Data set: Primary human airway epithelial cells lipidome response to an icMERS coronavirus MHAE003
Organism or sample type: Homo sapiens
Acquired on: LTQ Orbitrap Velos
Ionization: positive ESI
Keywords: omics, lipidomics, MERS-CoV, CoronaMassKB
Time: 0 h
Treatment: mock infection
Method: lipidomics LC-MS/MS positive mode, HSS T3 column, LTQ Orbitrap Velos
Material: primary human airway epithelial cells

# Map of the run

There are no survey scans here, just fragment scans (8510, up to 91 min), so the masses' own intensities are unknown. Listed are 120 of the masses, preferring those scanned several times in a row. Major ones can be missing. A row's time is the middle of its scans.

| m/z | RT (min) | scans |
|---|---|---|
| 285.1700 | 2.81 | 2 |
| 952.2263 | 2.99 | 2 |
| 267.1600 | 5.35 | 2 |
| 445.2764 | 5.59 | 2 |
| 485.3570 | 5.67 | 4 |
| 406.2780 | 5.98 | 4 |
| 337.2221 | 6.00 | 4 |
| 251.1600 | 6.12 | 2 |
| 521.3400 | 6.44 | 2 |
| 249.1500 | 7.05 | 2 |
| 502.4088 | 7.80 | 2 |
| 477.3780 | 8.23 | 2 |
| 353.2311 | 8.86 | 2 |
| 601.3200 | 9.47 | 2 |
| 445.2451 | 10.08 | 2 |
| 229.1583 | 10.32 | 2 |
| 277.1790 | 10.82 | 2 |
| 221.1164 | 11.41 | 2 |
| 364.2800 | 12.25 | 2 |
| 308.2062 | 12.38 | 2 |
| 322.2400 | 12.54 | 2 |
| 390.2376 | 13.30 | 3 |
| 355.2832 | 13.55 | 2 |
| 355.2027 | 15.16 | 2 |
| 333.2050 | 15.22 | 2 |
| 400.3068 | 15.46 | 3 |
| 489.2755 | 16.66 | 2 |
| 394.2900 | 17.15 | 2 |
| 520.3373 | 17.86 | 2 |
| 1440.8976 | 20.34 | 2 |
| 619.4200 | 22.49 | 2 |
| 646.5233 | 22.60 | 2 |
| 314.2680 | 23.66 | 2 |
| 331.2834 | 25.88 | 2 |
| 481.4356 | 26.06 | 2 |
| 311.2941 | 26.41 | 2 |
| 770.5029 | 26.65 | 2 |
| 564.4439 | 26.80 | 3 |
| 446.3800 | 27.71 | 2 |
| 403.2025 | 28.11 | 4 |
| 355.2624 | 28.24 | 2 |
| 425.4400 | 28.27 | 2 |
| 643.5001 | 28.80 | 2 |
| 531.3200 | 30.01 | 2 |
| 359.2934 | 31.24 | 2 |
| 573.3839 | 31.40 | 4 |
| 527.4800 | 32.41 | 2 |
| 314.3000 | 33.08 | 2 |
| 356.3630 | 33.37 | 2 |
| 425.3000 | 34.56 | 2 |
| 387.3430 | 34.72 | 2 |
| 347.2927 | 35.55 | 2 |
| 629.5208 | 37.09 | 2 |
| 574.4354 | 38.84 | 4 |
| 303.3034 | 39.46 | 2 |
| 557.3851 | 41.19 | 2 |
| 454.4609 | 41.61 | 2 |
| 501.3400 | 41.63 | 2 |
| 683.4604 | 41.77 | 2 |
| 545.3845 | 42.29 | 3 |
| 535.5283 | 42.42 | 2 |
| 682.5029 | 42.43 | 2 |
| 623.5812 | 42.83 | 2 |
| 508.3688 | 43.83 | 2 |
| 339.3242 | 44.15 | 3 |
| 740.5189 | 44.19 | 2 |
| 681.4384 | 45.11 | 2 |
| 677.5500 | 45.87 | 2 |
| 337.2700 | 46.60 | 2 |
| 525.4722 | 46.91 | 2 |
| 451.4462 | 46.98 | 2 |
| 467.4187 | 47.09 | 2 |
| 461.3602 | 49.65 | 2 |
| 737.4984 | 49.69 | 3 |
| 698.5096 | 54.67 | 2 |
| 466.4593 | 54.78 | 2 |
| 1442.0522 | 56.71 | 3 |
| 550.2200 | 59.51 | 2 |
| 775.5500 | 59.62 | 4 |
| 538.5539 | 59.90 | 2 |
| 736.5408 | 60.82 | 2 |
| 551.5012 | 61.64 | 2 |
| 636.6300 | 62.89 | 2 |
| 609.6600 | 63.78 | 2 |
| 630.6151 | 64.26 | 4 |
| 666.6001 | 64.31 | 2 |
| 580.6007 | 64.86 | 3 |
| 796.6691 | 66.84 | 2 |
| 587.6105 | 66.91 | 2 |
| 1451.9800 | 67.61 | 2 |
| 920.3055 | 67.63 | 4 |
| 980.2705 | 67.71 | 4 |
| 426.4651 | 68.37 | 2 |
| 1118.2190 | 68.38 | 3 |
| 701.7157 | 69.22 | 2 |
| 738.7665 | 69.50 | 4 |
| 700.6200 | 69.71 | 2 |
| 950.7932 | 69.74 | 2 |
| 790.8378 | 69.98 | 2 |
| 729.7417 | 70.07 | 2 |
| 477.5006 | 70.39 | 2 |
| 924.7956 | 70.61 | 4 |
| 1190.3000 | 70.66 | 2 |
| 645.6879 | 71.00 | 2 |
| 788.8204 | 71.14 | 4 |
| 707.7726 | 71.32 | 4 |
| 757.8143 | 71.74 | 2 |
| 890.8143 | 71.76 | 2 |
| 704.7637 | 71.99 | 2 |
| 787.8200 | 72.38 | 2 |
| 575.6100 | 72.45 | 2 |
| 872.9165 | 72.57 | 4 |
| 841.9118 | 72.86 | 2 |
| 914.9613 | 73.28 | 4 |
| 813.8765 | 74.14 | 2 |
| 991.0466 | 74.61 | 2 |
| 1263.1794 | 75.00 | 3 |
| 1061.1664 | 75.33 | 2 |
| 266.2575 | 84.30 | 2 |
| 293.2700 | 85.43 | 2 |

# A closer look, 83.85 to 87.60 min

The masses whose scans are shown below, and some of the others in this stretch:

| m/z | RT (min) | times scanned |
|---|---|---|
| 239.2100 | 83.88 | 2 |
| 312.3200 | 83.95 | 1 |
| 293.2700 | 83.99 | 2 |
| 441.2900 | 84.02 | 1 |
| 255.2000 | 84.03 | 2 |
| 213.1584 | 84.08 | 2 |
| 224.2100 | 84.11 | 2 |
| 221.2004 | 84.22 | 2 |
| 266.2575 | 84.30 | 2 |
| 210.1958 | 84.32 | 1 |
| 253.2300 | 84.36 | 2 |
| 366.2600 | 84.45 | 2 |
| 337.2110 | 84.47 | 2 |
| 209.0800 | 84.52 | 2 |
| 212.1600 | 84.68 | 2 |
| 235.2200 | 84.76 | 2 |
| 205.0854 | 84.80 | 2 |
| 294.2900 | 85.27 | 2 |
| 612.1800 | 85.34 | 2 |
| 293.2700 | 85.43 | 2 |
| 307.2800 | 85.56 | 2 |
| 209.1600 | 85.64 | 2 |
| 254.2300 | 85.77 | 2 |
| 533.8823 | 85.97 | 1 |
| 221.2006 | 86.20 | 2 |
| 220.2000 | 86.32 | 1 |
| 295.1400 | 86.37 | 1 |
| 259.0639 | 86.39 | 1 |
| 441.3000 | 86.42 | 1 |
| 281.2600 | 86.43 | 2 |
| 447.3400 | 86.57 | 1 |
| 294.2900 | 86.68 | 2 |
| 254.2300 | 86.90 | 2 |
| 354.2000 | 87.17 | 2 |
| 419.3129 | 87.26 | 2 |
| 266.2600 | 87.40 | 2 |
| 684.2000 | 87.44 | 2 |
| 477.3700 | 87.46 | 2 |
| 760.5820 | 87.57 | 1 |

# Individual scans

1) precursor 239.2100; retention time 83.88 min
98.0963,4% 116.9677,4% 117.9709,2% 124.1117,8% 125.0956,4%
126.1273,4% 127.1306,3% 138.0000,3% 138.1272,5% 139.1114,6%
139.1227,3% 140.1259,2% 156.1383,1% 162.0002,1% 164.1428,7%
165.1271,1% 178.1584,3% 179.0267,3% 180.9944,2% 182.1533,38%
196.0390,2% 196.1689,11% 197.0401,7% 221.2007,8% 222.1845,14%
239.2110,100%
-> The ion is C14H27N2O+. Confidence 0.95.
Peak formulas, by exact mass: 239.2110 = C14H27N2O+ (precursor); 222.1845 = C14H24NO+ (NH3 lost); 221.2007 = C14H25N2+ (H2O lost); 196.1689 = C12H22NO+ (C2H5N lost); 182.1533 = C11H20NO+ (C3H7N lost); 178.1584 = C12H20N+ (C2H7NO lost); 164.1428 = C11H18N+ (C3H9NO lost); 139.1227 = C8H15N2+ (C6H12O lost); 139.1114 = C9H15O+ (C5H12N2 lost); 138.1272 = C9H16N+ (C5H11NO lost); 126.1273 = C8H16N+ (C6H11NO lost); 125.0956 = C8H13O+ (C6H14N2 lost); 124.1117 = C8H14N+ (C6H13NO lost); 98.0963 = C6H12N+ (C8H15NO lost)

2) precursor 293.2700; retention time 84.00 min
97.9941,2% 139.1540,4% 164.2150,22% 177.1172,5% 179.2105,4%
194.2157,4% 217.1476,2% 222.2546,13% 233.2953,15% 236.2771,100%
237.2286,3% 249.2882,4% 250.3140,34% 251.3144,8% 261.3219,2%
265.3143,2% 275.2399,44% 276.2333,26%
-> The ion is C17H33N4+. This scan alone may not settle the call. Some main peaks are unassigned, so the spectrum may be mixed.

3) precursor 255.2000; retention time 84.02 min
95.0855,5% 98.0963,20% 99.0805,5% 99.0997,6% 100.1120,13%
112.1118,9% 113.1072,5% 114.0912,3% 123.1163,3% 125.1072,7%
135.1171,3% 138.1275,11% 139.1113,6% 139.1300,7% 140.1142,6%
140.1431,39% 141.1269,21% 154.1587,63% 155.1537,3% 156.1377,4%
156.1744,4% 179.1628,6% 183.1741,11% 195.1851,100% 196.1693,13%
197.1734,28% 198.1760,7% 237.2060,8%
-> Unassigned.

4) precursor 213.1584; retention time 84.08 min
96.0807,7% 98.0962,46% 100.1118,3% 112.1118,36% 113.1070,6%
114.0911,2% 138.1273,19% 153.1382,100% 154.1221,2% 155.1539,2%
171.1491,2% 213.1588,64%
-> C11H21N2O2+; most likely C11H20N2O2 as [M+H]+. No structure assigned. Confidence 0.90.
Peak formulas, by exact mass: 213.1588 = C11H21N2O2+ (precursor); 153.1382 = C9H17N2+ (C2H4O2 lost); 138.1273 = C9H16N+ (C2H5NO2 lost); 113.1070 = C6H13N2+ (C5H8O2 lost); 112.1118 = C7H14N+ (C4H7NO2 lost); 98.0962 = C6H12N+ (C5H9NO2 lost); 96.0807 = C6H10N+ (C5H11NO2 lost)

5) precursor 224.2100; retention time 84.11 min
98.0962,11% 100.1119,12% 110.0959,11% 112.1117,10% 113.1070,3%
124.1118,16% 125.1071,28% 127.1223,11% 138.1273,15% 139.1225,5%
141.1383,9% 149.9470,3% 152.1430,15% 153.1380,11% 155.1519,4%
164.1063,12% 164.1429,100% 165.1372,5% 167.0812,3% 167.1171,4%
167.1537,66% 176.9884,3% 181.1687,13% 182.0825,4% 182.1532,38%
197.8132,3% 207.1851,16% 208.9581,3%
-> C13H26N3+; most likely C13H25N3 as [M+H]+. No structure assigned. Confidence 0.86.
Peak formulas, by exact mass: 207.1851 = C13H23N2+ (NH3 lost); 181.1687 = C11H21N2+ (C2H5N lost); 167.1537 = C10H19N2+ (C3H7N lost); 165.1372 = C10H17N2+ (C3H9N lost); 164.1429 = C11H18N+ (C2H8N2 lost); 153.1380 = C9H17N2+ (C4H9N lost); 152.1430 = C10H18N+ (C3H8N2 lost); 141.1383 = C8H17N2+ (C5H9N lost); 139.1225 = C8H15N2+ (C5H11N lost); 138.1273 = C9H16N+ (C4H10N2 lost); 127.1223 = C7H15N2+ (C6H11N lost); 125.1071 = C7H13N2+ (C6H13N lost); 124.1118 = C8H14N+ (C5H12N2 lost); 112.1117 = C7H14N+ (C6H12N2 lost); 110.0959 = C7H12N+ (C6H14N2 lost); 100.1119 = C6H14N+ (C7H12N2 lost); 98.0962 = C6H12N+ (C7H14N2 lost)
Chance of each structure for C13H25N3 [M+H]+: 0.11 CC(C)C1N2CC3(C)CN1CC(C)(C2)C3N; 0.89 other

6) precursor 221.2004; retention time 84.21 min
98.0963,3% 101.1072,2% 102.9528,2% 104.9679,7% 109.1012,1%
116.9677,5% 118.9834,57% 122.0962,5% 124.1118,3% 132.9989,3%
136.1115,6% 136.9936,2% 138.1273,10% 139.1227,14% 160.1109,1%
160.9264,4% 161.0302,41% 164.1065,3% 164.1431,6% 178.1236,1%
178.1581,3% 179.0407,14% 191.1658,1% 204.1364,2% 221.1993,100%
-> Best ion formula, uncertain: C14H25N2+. Another ion of the same compound would help confirm this.

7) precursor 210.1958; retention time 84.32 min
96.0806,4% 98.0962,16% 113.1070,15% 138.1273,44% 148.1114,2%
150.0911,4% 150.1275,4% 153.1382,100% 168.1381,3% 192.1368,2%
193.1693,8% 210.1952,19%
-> C12H24N3+; most likely C12H23N3 as [M+H]+. No structure assigned. Confidence 0.85.
Peak formulas, by exact mass: 210.1952 = C12H24N3+ (precursor); 193.1693 = C12H21N2+ (NH3 lost); 153.1382 = C9H17N2+ (C3H7N lost); 150.1275 = C10H16N+ (C2H8N2 lost); 138.1273 = C9H16N+ (C3H8N2 lost); 113.1070 = C6H13N2+ (C6H11N lost); 98.0962 = C6H12N+ (C6H12N2 lost); 96.0806 = C6H10N+ (C6H14N2 lost)

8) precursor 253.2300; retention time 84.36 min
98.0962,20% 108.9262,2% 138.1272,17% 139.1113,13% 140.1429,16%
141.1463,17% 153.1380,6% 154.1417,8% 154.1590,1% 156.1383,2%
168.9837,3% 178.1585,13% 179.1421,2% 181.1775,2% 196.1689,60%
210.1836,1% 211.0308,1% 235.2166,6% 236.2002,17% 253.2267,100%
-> Unassigned.

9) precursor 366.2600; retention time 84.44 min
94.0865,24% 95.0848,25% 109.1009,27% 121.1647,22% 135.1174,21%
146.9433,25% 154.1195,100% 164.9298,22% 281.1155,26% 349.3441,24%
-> By mass alone: 135.1174 C10H15+, 109.1009 C8H13+, 95.0848 C7H11+.

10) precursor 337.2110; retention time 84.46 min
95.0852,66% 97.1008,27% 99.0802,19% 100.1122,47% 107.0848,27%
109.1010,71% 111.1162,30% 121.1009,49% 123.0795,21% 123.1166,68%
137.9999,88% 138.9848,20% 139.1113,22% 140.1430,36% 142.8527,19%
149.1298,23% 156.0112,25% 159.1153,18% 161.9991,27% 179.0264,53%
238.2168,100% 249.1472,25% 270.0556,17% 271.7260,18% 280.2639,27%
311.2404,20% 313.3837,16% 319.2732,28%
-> By mass alone: 140.1430 C9H18N+, 123.1166 C9H15+, 121.1009 C9H13+, 111.1162 C8H15+, 109.1010 C8H13+, 107.0848 C8H11+, 100.1122 C6H14N+, 97.1008 C7H13+, 95.0852 C7H11+.

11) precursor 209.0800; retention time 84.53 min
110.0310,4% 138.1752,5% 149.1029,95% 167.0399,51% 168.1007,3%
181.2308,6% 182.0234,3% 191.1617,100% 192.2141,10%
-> Best ion formula, uncertain: C11H13O4+. This scan alone may not settle the call. Some main peaks are unassigned, so the spectrum may be mixed.

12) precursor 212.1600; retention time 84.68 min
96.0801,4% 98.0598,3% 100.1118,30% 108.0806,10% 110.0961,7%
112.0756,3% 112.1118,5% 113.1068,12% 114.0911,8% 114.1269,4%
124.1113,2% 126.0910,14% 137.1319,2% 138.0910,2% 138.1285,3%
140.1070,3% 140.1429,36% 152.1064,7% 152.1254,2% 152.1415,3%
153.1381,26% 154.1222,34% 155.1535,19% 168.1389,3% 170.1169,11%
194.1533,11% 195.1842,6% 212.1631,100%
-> By mass alone: 137.1319 C10H17+, 114.1269 C7H16N+, 100.1118 C6H14N+.

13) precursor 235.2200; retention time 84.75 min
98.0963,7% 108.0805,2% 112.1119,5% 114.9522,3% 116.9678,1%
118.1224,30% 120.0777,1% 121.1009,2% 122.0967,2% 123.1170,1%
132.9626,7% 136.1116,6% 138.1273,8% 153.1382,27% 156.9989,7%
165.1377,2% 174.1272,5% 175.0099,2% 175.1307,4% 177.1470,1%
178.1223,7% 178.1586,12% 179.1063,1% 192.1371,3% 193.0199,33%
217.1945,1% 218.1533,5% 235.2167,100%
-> Unknown.

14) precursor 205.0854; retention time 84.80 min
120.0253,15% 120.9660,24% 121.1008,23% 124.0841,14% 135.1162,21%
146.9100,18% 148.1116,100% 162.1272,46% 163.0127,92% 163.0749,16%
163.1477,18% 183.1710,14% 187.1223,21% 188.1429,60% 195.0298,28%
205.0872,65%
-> Losses from the precursor: C2H2O to 163.0749.

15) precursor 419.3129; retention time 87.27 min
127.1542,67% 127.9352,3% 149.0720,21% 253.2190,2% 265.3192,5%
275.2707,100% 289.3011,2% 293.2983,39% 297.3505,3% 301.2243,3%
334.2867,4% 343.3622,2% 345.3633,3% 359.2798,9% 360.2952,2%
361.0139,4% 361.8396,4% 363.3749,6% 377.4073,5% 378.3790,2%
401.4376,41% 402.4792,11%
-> Best ion formula, uncertain: C26H43O4+. Some main peaks are unassigned, so the spectrum may be mixed.

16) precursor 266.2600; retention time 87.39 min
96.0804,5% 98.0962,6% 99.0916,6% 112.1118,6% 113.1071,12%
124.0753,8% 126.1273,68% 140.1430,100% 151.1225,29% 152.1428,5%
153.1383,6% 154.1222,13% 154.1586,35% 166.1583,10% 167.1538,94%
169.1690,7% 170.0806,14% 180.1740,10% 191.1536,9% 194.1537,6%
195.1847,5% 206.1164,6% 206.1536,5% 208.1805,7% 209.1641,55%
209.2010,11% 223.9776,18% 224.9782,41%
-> By mass alone: 169.1690 C10H21N2+, 167.1538 C10H19N2+, 166.1583 C11H20N+, 154.1586 C10H20N+, 153.1383 C9H17N2+, 151.1225 C9H15N2+, 140.1430 C9H18N+, 126.1273 C8H16N+, 113.1071 C6H13N2+, 112.1118 C7H14N+, 99.0916 C5H11N2+, 98.0962 C6H12N+.

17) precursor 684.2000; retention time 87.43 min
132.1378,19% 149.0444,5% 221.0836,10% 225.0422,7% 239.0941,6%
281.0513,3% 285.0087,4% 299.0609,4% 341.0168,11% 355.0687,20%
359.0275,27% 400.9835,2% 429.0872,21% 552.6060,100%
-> Reads as siloxane background ion. Confidence 0.95.

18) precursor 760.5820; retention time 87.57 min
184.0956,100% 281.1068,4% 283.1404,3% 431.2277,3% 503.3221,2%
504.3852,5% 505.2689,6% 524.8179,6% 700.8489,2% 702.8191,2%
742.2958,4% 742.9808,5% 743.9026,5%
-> Best ion formula, uncertain: C42H83NO8P+. Confidence 0.83. Likely class: Glycerophospholipids.
Peak formulas, by exact mass: 184.0956 = C9H14NO3+

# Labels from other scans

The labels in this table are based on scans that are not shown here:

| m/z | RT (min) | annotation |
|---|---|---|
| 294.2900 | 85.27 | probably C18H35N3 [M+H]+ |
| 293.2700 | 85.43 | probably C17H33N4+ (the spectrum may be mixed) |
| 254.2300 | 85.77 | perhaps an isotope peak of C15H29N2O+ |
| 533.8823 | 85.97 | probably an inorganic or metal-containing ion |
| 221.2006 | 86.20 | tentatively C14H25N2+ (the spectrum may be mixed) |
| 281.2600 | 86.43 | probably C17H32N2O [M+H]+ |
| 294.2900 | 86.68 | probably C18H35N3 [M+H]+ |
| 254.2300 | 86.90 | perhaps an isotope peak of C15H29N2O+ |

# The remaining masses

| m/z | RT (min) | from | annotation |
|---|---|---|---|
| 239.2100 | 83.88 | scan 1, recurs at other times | C14H27N2O+ (perhaps background, or a peak's tail) |
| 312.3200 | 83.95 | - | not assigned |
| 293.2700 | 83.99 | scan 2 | probably C17H33N4+ (the spectrum may be mixed) |
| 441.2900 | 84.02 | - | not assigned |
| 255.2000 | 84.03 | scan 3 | not assigned |
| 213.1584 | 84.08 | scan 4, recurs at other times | probably C11H20N2O2 [M+H]+ (perhaps background, or a peak's tail) |
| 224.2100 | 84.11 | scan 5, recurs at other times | probably C13H25N3 [M+H]+ (perhaps background, or a peak's tail) |
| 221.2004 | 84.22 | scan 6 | tentatively C14H25N2+ |
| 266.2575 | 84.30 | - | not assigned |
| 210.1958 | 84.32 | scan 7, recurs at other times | probably C12H23N3 [M+H]+ (perhaps background, or a peak's tail) |
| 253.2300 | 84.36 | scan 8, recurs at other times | not assigned (perhaps background, or a peak's tail) |
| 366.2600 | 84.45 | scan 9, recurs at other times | not assigned (perhaps background, or a peak's tail) |
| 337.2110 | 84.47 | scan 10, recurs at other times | not assigned (perhaps background, or a peak's tail) |
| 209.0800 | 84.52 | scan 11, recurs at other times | tentatively C11H13O4+ (the spectrum may be mixed) (perhaps background, or a peak's tail) |
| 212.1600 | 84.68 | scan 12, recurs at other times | not assigned (perhaps background, or a peak's tail) |
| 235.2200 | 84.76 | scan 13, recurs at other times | not assigned (perhaps background, or a peak's tail) |
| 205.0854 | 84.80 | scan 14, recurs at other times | not assigned (perhaps background, or a peak's tail) |
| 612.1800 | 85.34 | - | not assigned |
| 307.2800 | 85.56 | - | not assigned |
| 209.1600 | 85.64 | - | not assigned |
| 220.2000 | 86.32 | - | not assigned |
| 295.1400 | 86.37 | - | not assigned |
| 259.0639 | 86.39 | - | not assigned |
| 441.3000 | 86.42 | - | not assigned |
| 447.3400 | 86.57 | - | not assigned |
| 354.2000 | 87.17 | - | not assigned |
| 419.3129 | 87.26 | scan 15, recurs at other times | tentatively C26H43O4+ (the spectrum may be mixed) (perhaps background, or a peak's tail) |
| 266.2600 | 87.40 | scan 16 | not assigned |
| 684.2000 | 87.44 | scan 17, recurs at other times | probably a siloxane background ion (perhaps background, or a peak's tail) |
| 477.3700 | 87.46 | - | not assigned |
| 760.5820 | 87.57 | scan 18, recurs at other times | tentatively C42H83NO8P+ (perhaps background, or a peak's tail) |